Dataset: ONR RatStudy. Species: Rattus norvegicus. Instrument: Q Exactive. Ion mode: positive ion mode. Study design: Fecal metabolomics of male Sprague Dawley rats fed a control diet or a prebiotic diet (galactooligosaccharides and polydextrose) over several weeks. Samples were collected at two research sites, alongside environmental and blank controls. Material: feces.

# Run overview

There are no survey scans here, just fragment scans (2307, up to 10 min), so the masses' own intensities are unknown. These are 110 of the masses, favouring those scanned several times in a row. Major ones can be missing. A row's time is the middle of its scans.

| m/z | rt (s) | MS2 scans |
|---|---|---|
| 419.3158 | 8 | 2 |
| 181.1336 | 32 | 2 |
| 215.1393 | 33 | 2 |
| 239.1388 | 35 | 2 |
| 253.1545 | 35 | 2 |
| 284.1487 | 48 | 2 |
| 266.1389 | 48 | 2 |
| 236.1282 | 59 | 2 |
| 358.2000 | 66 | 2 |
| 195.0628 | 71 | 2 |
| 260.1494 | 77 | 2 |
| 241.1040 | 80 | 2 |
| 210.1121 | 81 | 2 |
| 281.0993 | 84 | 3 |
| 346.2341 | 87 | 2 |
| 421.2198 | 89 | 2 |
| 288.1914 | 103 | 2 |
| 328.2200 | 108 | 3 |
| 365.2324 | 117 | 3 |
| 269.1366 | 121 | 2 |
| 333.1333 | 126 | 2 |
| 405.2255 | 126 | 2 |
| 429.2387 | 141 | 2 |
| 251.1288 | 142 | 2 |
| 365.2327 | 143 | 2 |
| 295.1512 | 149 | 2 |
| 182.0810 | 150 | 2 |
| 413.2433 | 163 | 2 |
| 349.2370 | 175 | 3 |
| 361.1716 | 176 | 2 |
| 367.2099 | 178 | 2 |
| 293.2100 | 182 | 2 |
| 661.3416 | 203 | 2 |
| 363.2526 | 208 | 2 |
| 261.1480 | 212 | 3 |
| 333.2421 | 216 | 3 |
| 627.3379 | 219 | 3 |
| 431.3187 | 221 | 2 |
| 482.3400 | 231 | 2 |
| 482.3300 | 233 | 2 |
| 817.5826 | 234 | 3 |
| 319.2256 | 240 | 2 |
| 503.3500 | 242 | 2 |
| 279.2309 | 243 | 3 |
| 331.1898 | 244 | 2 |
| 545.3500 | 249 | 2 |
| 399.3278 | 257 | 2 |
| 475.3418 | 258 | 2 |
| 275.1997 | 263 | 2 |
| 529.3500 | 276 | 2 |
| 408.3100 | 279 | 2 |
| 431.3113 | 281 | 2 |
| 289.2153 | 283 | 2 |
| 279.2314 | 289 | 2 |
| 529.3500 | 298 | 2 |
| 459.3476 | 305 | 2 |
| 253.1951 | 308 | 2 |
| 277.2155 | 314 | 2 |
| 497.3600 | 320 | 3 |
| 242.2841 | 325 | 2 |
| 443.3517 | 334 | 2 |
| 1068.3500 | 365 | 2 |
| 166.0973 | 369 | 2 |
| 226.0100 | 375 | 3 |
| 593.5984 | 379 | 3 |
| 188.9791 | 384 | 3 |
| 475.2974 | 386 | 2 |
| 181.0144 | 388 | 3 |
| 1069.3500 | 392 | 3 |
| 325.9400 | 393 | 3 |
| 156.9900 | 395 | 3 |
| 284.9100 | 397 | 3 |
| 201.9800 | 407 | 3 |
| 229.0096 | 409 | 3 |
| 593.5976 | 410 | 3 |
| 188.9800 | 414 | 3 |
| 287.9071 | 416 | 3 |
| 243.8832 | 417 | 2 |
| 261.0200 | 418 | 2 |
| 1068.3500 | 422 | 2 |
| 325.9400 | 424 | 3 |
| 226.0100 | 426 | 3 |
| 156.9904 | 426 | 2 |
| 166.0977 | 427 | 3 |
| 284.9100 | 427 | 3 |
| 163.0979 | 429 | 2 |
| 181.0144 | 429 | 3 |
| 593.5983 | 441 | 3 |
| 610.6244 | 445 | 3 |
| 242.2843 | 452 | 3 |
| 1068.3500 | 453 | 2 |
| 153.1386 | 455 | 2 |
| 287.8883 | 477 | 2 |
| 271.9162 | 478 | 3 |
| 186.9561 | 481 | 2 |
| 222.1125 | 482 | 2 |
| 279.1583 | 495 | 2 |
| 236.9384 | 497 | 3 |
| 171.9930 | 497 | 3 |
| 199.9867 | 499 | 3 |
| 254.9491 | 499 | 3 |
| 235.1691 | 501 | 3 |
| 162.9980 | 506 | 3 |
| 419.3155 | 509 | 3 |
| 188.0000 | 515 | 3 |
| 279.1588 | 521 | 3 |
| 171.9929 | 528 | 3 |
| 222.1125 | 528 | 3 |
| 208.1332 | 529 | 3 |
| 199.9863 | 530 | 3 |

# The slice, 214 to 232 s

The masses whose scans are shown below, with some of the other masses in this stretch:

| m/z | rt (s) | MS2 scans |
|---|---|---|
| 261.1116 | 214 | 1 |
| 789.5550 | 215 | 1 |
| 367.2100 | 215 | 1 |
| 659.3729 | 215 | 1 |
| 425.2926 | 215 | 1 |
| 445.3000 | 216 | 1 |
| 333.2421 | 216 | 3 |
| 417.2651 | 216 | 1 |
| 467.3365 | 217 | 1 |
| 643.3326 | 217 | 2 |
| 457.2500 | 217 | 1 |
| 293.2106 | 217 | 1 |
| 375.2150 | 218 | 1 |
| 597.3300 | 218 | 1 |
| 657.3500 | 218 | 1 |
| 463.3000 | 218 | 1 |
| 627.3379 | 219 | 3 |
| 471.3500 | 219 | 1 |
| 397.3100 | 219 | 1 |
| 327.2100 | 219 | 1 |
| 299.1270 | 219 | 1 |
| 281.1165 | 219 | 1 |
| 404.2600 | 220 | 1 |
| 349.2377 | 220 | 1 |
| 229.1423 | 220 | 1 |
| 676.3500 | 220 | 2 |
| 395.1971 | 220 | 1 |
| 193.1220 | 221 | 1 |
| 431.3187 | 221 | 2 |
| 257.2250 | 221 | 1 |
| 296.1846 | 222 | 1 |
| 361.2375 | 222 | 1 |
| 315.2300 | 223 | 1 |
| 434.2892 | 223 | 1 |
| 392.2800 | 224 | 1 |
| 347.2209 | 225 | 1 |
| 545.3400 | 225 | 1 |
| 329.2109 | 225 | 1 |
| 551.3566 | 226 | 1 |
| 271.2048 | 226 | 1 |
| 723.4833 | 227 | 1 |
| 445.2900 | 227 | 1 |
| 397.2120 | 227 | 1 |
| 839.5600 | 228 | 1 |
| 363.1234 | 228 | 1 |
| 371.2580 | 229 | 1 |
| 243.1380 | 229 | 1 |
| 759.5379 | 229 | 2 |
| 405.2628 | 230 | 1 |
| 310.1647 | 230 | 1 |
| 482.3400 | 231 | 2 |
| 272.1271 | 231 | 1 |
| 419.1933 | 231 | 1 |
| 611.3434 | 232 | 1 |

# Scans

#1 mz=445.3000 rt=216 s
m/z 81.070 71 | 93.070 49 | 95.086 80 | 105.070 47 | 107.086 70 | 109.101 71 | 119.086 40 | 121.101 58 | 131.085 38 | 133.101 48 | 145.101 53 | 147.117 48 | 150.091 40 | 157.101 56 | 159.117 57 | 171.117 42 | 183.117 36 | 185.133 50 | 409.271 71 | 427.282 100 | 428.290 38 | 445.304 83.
Fragments with one fitting formula: 171.117 C13H15+, 159.117 C12H15+, 157.101 C12H13+, 147.117 C11H15+, 145.101 C11H13+, 133.101 C10H13+, 131.085 C10H11+, 119.086 C9H11+, 109.101 C8H13+, 107.086 C8H11+, 105.070 C8H9+, 95.086 C7H11+, 93.070 C7H9+, 81.070 C6H9+.

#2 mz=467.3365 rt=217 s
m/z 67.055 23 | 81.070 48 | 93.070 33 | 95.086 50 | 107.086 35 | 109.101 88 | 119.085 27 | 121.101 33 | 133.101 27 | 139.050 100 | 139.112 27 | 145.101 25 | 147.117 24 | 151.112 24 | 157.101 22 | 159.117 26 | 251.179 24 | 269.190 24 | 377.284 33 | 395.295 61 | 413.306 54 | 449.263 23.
Tentative composition C27H47O6+. Confidence 0.50.
Peak formulas, by exact mass:
  67.055 C5H7+
  81.070 C6H9+
  93.070 C7H9+
  95.086 C7H11+
  107.086 C8H11+
  109.101 C8H13+
  119.085 C9H11+
  133.101 C10H13+
  139.112 C9H15O+
  145.101 C11H13+
  147.117 C11H15+
  151.112 C10H15O+
  157.101 C12H13+
  159.117 C12H15+
  251.179 C19H23+
  377.284 C27H37O+
  395.295 C27H39O2+
  413.306 C27H41O3+

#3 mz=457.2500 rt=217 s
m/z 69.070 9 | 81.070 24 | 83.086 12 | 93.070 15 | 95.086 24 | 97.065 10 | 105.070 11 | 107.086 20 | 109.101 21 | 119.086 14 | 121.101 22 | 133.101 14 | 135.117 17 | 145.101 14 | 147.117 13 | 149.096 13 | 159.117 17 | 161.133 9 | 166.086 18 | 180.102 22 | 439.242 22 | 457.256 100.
Precursor loses H2O to 439.242. Fragments with one fitting formula: 161.133 C12H17+, 159.117 C12H15+, 147.117 C11H15+, 145.101 C11H13+, 135.117 C10H15+, 133.101 C10H13+, 119.086 C9H11+, 109.101 C8H13+, 107.086 C8H11+, 105.070 C8H9+, 95.086 C7H11+, 93.070 C7H9+, 83.086 C6H11+, 81.070 C6H9+, 69.070 C5H9+. Candidate ion formulas, none certain: C17H37N4O10+ 0.47.

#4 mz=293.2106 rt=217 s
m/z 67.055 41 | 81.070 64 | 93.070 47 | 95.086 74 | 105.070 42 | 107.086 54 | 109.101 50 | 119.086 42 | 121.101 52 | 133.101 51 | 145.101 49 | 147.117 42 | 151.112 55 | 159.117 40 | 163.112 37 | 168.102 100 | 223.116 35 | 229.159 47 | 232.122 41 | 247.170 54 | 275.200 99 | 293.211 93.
Ion formula C18H29O3+; adduct and structure open. Confidence 1.00. Class: Fatty Acyls.
Peak formulas, by exact mass:
  67.055 C5H7+
  81.070 C6H9+
  93.070 C7H9+
  95.086 C7H11+
  105.070 C8H9+
  107.086 C8H11+
  109.101 C8H13+
  119.086 C9H11+
  133.101 C10H13+
  145.101 C11H13+
  147.117 C11H15+
  151.112 C10H15O+
  159.117 C12H15+
  163.112 C11H15O+
  229.159 C16H21O+
  247.170 C16H23O2+
  275.200 C18H27O2+
  293.211 C18H29O3+ (precursor)

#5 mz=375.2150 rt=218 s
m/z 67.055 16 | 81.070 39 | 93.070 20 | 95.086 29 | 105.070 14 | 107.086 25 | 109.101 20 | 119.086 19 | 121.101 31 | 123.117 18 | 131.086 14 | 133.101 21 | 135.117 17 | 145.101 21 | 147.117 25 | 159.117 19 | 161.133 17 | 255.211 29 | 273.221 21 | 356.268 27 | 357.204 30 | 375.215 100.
Tentative composition C20H32NaO5+. A better scan would help confirm this. Confidence 0.82.
Peak formulas, by exact mass:
  67.055 C5H7+
  81.070 C6H9+
  93.070 C7H9+
  95.086 C7H11+
  105.070 C8H9+
  107.086 C8H11+
  109.101 C8H13+
  119.086 C9H11+
  123.117 C9H15+
  131.086 C10H11+
  133.101 C10H13+
  135.117 C10H15+
  145.101 C11H13+
  147.117 C11H15+
  159.117 C12H15+
  161.133 C12H17+
  255.211 C19H27+
  357.204 C20H30NaO4+
  375.215 C20H32NaO5+ (precursor)
Ranked candidates for C20H32O5 [M+Na]+:
  PGI2, CCCCCC(O)C=CC1C(O)CC2OC(=CCCCC(=O)O)CC21, p=0.26
  Thromboxane A2, CCCCCC(O)C=CC1OC2CC(O2)C1CC=CCCCC(=O)O, p=0.06
  something else, p=0.68

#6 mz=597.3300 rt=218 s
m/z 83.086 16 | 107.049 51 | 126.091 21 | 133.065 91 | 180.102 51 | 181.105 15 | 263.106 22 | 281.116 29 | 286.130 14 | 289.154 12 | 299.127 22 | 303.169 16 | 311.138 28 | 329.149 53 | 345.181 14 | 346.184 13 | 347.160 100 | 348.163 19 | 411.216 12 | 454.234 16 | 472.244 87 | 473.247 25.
Fragments with one fitting formula: 83.086 C6H11+.

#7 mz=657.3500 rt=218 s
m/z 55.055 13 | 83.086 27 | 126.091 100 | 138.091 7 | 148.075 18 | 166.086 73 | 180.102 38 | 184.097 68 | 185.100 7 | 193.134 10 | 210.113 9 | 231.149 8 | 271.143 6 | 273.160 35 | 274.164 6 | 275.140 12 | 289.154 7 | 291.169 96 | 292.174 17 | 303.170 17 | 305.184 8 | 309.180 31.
Fragments with one fitting formula: 83.086 C6H11+, 55.055 C4H7+.

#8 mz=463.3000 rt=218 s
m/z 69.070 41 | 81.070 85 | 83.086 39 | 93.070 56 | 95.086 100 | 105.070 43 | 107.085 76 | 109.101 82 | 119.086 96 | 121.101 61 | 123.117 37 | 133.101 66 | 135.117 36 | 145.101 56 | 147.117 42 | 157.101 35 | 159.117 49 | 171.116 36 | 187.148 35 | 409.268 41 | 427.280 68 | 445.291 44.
Precursor loses H2O to 445.291, 2 H2O to 427.280, 3 H2O to 409.268. Fragments with one fitting formula: 159.117 C12H15+, 157.101 C12H13+, 147.117 C11H15+, 145.101 C11H13+, 135.117 C10H15+, 133.101 C10H13+, 123.117 C9H15+, 119.086 C9H11+, 109.101 C8H13+, 107.085 C8H11+, 105.070 C8H9+, 95.086 C7H11+, 93.070 C7H9+, 83.086 C6H11+, 81.070 C6H9+, 69.070 C5H9+. Candidate ion formulas, none certain: C22H43N2O8+ 0.50.

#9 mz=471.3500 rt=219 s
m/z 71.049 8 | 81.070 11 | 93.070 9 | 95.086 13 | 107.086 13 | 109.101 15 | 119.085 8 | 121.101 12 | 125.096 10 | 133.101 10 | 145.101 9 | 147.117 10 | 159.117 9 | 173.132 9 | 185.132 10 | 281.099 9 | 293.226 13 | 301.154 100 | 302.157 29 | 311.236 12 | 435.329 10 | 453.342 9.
Fragments with one fitting formula: 173.132 C13H17+, 159.117 C12H15+, 147.117 C11H15+, 145.101 C11H13+, 133.101 C10H13+, 119.085 C9H11+, 109.101 C8H13+, 107.086 C8H11+, 95.086 C7H11+, 93.070 C7H9+, 81.070 C6H9+.

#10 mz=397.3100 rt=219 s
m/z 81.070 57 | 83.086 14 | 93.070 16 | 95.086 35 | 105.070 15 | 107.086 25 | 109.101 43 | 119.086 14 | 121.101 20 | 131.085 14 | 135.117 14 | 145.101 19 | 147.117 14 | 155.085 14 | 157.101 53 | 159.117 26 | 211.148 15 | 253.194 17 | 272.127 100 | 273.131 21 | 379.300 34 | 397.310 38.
Ion formula C27H41O2+; adduct and structure open. Confidence 1.00. Class: Steroids and steroid derivatives.
Peak formulas, by exact mass:
  81.070 C6H9+
  83.086 C6H11+
  93.070 C7H9+
  95.086 C7H11+
  105.070 C8H9+
  107.086 C8H11+
  109.101 C8H13+
  119.086 C9H11+
  131.085 C10H11+
  135.117 C10H15+
  145.101 C11H13+
  147.117 C11H15+
  155.085 C12H11+
  157.101 C12H13+
  159.117 C12H15+
  211.148 C16H19+
  253.194 C19H25+
  379.300 C27H39O+
  397.310 C27H41O2+ (precursor)

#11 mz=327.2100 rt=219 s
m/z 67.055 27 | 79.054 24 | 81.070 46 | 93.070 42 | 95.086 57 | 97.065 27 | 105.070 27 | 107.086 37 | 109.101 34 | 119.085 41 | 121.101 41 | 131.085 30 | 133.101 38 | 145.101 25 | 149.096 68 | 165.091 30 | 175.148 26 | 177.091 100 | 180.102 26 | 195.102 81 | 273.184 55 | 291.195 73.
Fragments with one fitting formula: 145.101 C11H13+, 133.101 C10H13+, 131.085 C10H11+, 119.085 C9H11+, 109.101 C8H13+, 107.086 C8H11+, 105.070 C8H9+, 95.086 C7H11+, 93.070 C7H9+, 81.070 C6H9+, 79.054 C6H7+, 67.055 C5H7+.

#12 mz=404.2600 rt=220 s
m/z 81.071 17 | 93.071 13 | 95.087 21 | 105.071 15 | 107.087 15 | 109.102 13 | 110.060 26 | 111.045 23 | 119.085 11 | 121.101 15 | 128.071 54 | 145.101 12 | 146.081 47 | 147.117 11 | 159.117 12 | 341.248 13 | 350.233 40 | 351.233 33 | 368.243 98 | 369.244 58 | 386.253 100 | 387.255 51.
Fragments with one fitting formula: 159.117 C12H15+, 147.117 C11H15+, 146.081 C6H12NO3+, 145.101 C11H13+, 119.085 C9H11+, 95.087 C7H11+, 93.071 C7H9+.

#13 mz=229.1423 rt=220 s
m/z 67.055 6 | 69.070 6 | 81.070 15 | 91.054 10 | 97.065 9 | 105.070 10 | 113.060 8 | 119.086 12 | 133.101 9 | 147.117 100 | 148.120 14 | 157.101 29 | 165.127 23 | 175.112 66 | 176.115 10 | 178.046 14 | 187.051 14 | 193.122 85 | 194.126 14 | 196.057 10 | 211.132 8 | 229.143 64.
Likely the lipid FA 12:2;O2 (C12H20O4, [M+H]+). Confidence 0.75.
Peak formulas, by exact mass:
  67.055 C5H7+
  69.070 C5H9+
  81.070 C6H9+
  91.054 C7H7+
  97.065 C6H9O+
  105.070 C8H9+
  113.060 C6H9O2+
  119.086 C9H11+
  133.101 C10H13+
  147.117 C11H15+
  157.101 C12H13+
  165.127 C11H17O+
  175.112 C12H15O+
  193.122 C12H17O2+
  211.132 C12H19O3+
  229.143 C12H21O4+ (precursor)

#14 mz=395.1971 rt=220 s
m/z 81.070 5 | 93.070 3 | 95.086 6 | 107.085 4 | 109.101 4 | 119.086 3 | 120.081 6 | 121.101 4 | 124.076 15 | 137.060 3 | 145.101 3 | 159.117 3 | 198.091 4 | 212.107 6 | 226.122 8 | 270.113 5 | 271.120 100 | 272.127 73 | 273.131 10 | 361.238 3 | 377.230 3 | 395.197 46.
Tentative composition C23H27N2O4+. Confidence 0.81.
Peak formulas, by exact mass:
  81.070 C6H9+
  95.086 C7H11+
  120.081 C8H10N+
  124.076 C7H10NO+
  198.091 C13H12NO+
  212.107 C14H14NO+
  226.122 C15H16NO+
  270.113 C16H16NO3+
  271.120 C16H17NO3+•
  272.127 C16H18NO3+
  395.197 C23H27N2O4+ (precursor)

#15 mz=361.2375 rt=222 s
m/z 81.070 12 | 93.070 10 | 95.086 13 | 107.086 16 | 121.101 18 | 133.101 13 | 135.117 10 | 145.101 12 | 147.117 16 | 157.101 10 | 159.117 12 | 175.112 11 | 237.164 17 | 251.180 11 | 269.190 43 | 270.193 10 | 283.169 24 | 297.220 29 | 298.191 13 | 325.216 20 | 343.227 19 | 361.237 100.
Ion formula C22H33O4+; adduct and structure open. Confidence 1.00.
Peak formulas, by exact mass:
  81.070 C6H9+
  93.070 C7H9+
  95.086 C7H11+
  107.086 C8H11+
  133.101 C10H13+
  135.117 C10H15+
  145.101 C11H13+
  147.117 C11H15+
  157.101 C12H13+
  159.117 C12H15+
  175.112 C12H15O+
  251.180 C19H23+
  269.190 C19H25O+
  283.169 C19H23O2+
  297.220 C21H29O+
  298.191 C20H26O2+•
  325.216 C22H29O2+
  343.227 C22H31O3+
  361.237 C22H33O4+ (precursor)

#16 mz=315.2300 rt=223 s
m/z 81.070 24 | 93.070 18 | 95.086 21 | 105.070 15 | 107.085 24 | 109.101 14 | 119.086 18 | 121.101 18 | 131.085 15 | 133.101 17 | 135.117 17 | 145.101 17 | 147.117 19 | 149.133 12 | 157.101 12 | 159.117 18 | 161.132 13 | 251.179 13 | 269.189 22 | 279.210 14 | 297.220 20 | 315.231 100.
Ion formula C21H31O2+; adduct and structure open. Confidence 1.00.
Peak formulas, by exact mass:
  81.070 C6H9+
  93.070 C7H9+
  95.086 C7H11+
  105.070 C8H9+
  107.085 C8H11+
  109.101 C8H13+
  119.086 C9H11+
  131.085 C10H11+
  133.101 C10H13+
  135.117 C10H15+
  145.101 C11H13+
  147.117 C11H15+
  149.133 C11H17+
  157.101 C12H13+
  159.117 C12H15+
  161.132 C12H17+
  251.179 C19H23+
  269.189 C19H25O+
  279.210 C21H27+
  297.220 C21H29O+
  315.231 C21H31O2+ (precursor)

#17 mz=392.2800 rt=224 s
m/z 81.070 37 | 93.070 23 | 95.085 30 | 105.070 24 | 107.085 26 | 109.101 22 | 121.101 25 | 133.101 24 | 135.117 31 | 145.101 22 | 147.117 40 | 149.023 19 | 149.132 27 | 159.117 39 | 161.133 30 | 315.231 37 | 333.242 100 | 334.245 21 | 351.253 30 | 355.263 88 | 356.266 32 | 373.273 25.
Ion formula C23H38NO4+; adduct and structure open. Confidence 0.99. Class: Steroids and steroid derivatives.
Peak formulas, by exact mass:
  81.070 C6H9+
  93.070 C7H9+
  95.085 C7H11+
  105.070 C8H9+
  107.085 C8H11+
  109.101 C8H13+
  133.101 C10H13+
  135.117 C10H15+
  145.101 C11H13+
  147.117 C11H15+
  149.023 C8H5O3+
  149.132 C11H17+
  159.117 C12H15+
  161.133 C12H17+
  315.231 C21H31O2+
  333.242 C21H33O3+
  351.253 C21H35O4+

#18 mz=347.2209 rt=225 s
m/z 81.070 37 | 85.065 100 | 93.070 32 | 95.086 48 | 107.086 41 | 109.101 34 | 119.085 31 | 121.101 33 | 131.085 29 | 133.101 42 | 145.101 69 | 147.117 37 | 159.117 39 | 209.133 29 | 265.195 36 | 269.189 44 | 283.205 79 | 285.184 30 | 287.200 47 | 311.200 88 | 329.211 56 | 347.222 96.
Ion formula C21H31O4+; adduct and structure open. Confidence 1.00.
Peak formulas, by exact mass:
  81.070 C6H9+
  85.065 C5H9O+
  93.070 C7H9+
  95.086 C7H11+
  107.086 C8H11+
  109.101 C8H13+
  119.085 C9H11+
  131.085 C10H11+
  133.101 C10H13+
  145.101 C11H13+
  147.117 C11H15+
  159.117 C12H15+
  265.195 C20H25+
  269.189 C19H25O+
  283.205 C20H27O+
  285.184 C19H25O2+
  287.200 C19H27O2+
  311.200 C21H27O2+
  329.211 C21H29O3+
  347.222 C21H31O4+ (precursor)

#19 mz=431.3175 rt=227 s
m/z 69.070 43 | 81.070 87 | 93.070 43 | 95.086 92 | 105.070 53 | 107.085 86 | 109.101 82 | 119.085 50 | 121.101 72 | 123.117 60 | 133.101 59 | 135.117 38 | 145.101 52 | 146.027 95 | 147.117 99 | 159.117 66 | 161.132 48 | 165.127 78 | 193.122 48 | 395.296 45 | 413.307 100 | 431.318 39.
Ion formula C27H43O4+; adduct and structure open. Confidence 0.95. Class: Steroids and steroid derivatives. A better scan would help confirm this.
Peak formulas, by exact mass:
  69.070 C5H9+
  81.070 C6H9+
  93.070 C7H9+
  95.086 C7H11+
  105.070 C8H9+
  107.085 C8H11+
  109.101 C8H13+
  119.085 C9H11+
  123.117 C9H15+
  133.101 C10H13+
  135.117 C10H15+
  145.101 C11H13+
  147.117 C11H15+
  159.117 C12H15+
  161.132 C12H17+
  165.127 C11H17O+
  193.122 C12H17O2+
  395.296 C27H39O2+
  413.307 C27H41O3+
  431.318 C27H43O4+ (precursor)

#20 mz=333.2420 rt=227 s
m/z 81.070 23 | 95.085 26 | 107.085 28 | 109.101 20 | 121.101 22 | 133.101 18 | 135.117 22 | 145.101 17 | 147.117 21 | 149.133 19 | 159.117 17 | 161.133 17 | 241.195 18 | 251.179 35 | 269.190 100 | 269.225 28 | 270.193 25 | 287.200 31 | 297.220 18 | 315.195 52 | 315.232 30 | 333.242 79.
Likely formula C21H32O3 ([M+H]+, ion C21H33O3+). Confidence 0.71. Class: Steroids and steroid derivatives.
Peak formulas, by exact mass:
  81.070 C6H9+
  95.085 C7H11+
  107.085 C8H11+
  109.101 C8H13+
  133.101 C10H13+
  135.117 C10H15+
  145.101 C11H13+
  147.117 C11H15+
  149.133 C11H17+
  159.117 C12H15+
  161.133 C12H17+
  241.195 C18H25+
  251.179 C19H23+
  269.190 C19H25O+
  269.225 C20H29+
  287.200 C19H27O2+
  297.220 C21H29O+
  315.232 C21H31O2+
  333.242 C21H33O3+ (precursor)
Ranked candidates for C21H32O3 [M+H]+:
  Alfaxalone, CC(=O)C1CCC2C3CCC4CC(O)CCC4(C)C3C(=O)CC12C, p=0.14
  5beta-dihydrodeoxycorticosterone, CC12CCC(=O)CC1CCC1C2CCC2(C)C(C(=O)CO)CCC12, p=0.10
  CC(O)C1CCC2C3C(=O)C=C4CC(O)CCC4(C)C3CCC12C, p=0.07
  oxymetholone, CC12CC(=CO)C(=O)CC1CCC1C2CCC2(C)C1CCC2(C)O, p=0.05
  something else, p=0.64

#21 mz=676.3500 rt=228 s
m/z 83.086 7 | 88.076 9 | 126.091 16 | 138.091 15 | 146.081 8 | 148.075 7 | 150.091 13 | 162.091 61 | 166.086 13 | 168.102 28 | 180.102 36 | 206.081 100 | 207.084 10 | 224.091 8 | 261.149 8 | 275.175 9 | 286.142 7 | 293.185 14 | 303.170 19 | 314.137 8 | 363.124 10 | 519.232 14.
Fragments with one fitting formula: 146.081 C6H12NO3+, 88.076 C4H10NO+, 83.086 C6H11+.

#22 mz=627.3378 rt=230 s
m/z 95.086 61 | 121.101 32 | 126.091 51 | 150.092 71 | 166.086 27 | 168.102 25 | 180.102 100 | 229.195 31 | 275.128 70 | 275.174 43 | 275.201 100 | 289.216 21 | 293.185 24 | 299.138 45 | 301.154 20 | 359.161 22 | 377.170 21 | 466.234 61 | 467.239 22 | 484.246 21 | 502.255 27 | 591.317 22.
Likely formula C33H46N4O8 ([M+H]+, ion C33H47N4O8+). A better scan would help confirm this. Confidence 0.83.
Peak formulas, by exact mass:
  95.086 C7H11+
  126.091 C7H12NO+
  150.092 C9H12NO+
  166.086 C9H12NO2+
  168.102 C9H14NO2+
  180.102 C10H14NO2+
  229.195 C17H25+
  275.174 C16H23N2O2+
  275.201 C18H27O2+
  289.216 C19H29O2+
  293.185 C16H25N2O3+
  299.138 C17H19N2O3+
  301.154 C17H21N2O3+
  359.161 C19H23N2O5+
  377.170 C19H25N2O6+
  466.234 C26H32N3O5+
  591.317 C33H43N4O6+

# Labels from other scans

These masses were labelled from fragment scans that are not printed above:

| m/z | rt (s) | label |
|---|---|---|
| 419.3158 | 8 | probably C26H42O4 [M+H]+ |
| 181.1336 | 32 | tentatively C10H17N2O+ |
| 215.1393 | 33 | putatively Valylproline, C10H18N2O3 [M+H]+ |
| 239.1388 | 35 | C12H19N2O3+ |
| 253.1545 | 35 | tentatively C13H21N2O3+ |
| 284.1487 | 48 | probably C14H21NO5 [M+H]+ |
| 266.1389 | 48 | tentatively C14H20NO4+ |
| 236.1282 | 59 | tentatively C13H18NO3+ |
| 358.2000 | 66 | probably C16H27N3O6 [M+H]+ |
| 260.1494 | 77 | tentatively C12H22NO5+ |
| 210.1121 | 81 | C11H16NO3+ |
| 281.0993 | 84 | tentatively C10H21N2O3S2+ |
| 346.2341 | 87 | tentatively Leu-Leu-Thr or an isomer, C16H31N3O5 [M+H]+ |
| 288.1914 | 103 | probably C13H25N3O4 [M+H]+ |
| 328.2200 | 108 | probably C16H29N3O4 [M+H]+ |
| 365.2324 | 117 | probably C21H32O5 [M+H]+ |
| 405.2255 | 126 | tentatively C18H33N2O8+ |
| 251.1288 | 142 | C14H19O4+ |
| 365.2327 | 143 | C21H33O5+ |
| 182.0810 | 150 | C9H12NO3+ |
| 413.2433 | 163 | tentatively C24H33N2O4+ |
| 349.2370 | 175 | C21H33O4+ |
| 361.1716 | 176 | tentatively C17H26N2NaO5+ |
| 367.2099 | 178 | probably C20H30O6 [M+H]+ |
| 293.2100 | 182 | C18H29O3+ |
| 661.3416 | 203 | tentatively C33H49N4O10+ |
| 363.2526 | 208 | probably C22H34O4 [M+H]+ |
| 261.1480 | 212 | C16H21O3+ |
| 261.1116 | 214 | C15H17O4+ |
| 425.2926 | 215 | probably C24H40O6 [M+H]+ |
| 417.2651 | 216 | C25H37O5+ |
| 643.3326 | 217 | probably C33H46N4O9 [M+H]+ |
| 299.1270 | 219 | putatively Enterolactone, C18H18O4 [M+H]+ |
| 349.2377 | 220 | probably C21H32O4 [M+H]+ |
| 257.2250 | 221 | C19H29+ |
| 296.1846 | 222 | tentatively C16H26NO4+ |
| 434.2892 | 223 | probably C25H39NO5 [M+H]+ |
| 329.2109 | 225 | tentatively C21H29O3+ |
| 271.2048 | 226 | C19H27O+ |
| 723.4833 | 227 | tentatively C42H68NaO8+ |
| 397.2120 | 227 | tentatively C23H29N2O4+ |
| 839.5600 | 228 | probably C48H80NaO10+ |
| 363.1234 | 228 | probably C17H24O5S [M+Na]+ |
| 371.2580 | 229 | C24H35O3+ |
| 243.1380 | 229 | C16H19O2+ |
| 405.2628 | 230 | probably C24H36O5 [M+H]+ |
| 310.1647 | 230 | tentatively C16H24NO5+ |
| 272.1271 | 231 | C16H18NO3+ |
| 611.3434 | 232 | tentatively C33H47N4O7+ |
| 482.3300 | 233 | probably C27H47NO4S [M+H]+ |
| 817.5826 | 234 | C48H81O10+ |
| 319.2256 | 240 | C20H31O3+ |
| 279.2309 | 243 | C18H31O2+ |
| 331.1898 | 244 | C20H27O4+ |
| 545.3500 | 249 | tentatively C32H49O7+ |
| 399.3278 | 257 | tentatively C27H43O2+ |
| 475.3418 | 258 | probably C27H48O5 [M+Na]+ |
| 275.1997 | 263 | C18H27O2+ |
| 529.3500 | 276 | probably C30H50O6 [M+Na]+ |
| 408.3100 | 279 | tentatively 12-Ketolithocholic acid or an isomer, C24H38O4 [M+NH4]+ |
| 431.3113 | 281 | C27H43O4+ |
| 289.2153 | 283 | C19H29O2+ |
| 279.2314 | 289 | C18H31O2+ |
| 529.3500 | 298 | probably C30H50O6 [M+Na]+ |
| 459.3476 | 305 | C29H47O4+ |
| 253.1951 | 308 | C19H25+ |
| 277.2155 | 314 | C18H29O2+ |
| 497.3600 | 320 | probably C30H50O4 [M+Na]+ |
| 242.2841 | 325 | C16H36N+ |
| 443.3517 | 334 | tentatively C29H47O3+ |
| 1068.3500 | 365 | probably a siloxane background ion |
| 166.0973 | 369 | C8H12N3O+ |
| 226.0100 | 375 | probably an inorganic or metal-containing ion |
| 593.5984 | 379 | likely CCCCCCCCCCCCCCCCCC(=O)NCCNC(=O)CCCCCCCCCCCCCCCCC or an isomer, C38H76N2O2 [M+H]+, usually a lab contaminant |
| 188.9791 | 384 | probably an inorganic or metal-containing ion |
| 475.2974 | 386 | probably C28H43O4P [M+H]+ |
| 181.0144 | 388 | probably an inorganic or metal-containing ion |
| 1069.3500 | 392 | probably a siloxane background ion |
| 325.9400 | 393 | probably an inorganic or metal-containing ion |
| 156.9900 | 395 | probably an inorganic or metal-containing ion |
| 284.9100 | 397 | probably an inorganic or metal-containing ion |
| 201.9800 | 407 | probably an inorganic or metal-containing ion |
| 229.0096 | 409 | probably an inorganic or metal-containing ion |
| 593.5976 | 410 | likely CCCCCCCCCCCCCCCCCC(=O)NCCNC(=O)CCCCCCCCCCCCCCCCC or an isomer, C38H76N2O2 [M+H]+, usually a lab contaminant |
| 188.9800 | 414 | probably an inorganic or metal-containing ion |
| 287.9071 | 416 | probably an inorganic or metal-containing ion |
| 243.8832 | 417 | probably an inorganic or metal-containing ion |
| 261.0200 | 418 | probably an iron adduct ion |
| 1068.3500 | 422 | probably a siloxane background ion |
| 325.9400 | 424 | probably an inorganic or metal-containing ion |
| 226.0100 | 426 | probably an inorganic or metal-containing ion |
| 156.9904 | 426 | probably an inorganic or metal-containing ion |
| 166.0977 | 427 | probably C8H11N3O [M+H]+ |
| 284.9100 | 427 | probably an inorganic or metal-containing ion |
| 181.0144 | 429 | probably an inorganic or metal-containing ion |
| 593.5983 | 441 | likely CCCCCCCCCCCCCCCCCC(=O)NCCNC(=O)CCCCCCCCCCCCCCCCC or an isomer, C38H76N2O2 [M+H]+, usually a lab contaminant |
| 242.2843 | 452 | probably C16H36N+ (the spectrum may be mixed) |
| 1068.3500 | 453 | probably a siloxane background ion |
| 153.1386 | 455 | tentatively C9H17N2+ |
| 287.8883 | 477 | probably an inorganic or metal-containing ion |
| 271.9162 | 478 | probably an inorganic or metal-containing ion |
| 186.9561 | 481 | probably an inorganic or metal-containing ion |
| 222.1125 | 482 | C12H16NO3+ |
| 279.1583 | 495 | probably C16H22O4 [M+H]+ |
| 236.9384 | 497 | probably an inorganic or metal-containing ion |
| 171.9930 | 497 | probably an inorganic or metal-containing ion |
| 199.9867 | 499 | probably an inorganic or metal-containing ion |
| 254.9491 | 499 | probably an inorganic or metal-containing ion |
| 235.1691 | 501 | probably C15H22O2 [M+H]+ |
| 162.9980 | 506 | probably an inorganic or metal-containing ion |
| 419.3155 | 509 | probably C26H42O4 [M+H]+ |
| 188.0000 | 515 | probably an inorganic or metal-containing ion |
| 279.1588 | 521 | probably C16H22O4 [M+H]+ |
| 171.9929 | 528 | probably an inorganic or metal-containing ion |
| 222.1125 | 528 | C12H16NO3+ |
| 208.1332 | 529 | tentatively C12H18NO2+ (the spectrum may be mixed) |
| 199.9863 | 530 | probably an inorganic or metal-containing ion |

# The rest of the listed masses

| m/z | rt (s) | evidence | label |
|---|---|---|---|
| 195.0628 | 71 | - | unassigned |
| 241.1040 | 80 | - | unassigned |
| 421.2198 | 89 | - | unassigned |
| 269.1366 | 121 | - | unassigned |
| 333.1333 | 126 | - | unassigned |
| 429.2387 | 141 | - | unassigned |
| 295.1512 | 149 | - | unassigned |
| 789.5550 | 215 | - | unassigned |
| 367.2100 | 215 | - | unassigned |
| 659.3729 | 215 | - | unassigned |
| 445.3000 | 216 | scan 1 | unassigned |
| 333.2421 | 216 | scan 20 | probably C21H32O3 [M+H]+ |
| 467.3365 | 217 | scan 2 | tentatively C27H47O6+ |
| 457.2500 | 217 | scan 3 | unassigned |
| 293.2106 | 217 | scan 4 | C18H29O3+ |
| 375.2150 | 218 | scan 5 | tentatively C20H32NaO5+ |
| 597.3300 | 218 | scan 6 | unassigned |
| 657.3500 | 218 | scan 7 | unassigned |
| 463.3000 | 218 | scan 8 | unassigned |
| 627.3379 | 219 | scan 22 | probably C33H46N4O8 [M+H]+ |
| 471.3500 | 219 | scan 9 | unassigned |
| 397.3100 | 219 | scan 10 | C27H41O2+ |
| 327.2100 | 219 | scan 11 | unassigned |
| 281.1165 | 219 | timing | probably [M+H-H2O]+ of the molecule that gives 299.1270 (putatively Enterolactone) |
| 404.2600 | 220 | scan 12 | unassigned |
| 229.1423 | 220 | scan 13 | likely FA 12:2;O2, C12H20O4 [M+H]+ |
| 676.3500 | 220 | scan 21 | unassigned |
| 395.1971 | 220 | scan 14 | tentatively C23H27N2O4+ |
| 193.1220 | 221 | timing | probably [M+H-2H2O]+ of the molecule that gives 229.1423 (likely FA 12:2;O2) |
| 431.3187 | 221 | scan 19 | probably C27H43O4+ |
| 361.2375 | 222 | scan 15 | C22H33O4+ |
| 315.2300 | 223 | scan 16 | C21H31O2+ |
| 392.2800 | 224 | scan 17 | C23H38NO4+ |
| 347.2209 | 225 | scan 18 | C21H31O4+ |
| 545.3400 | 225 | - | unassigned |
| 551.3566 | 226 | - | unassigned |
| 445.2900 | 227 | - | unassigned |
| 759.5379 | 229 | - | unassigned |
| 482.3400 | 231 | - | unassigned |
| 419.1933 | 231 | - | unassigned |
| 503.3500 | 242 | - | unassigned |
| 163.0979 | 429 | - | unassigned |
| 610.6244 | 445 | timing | probably [M+NH4]+ of the molecule that gives 593.5983 (C38H76N2O2), usually a lab contaminant |

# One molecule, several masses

- At 219 s, 2 masses probably come from one molecule, putatively Enterolactone (C18H18O4): 299.1270 [M+H]+ and 281.1165 [M+H-H2O]+.
- At 220 s, 2 masses probably come from one molecule, likely FA 12:2;O2 (C12H20O4): 229.1423 [M+H]+ and 193.1220 [M+H-2H2O]+.
- At 441 s, 2 masses probably come from one molecule, likely CCCCCCCCCCCCCCCCCC(=O)NCCNC(=O)CCCCCCCCCCCCCCCCC or an isomer (C38H76N2O2), usually a lab contaminant: 593.5983 [M+H]+ and 610.6244 [M+NH4]+.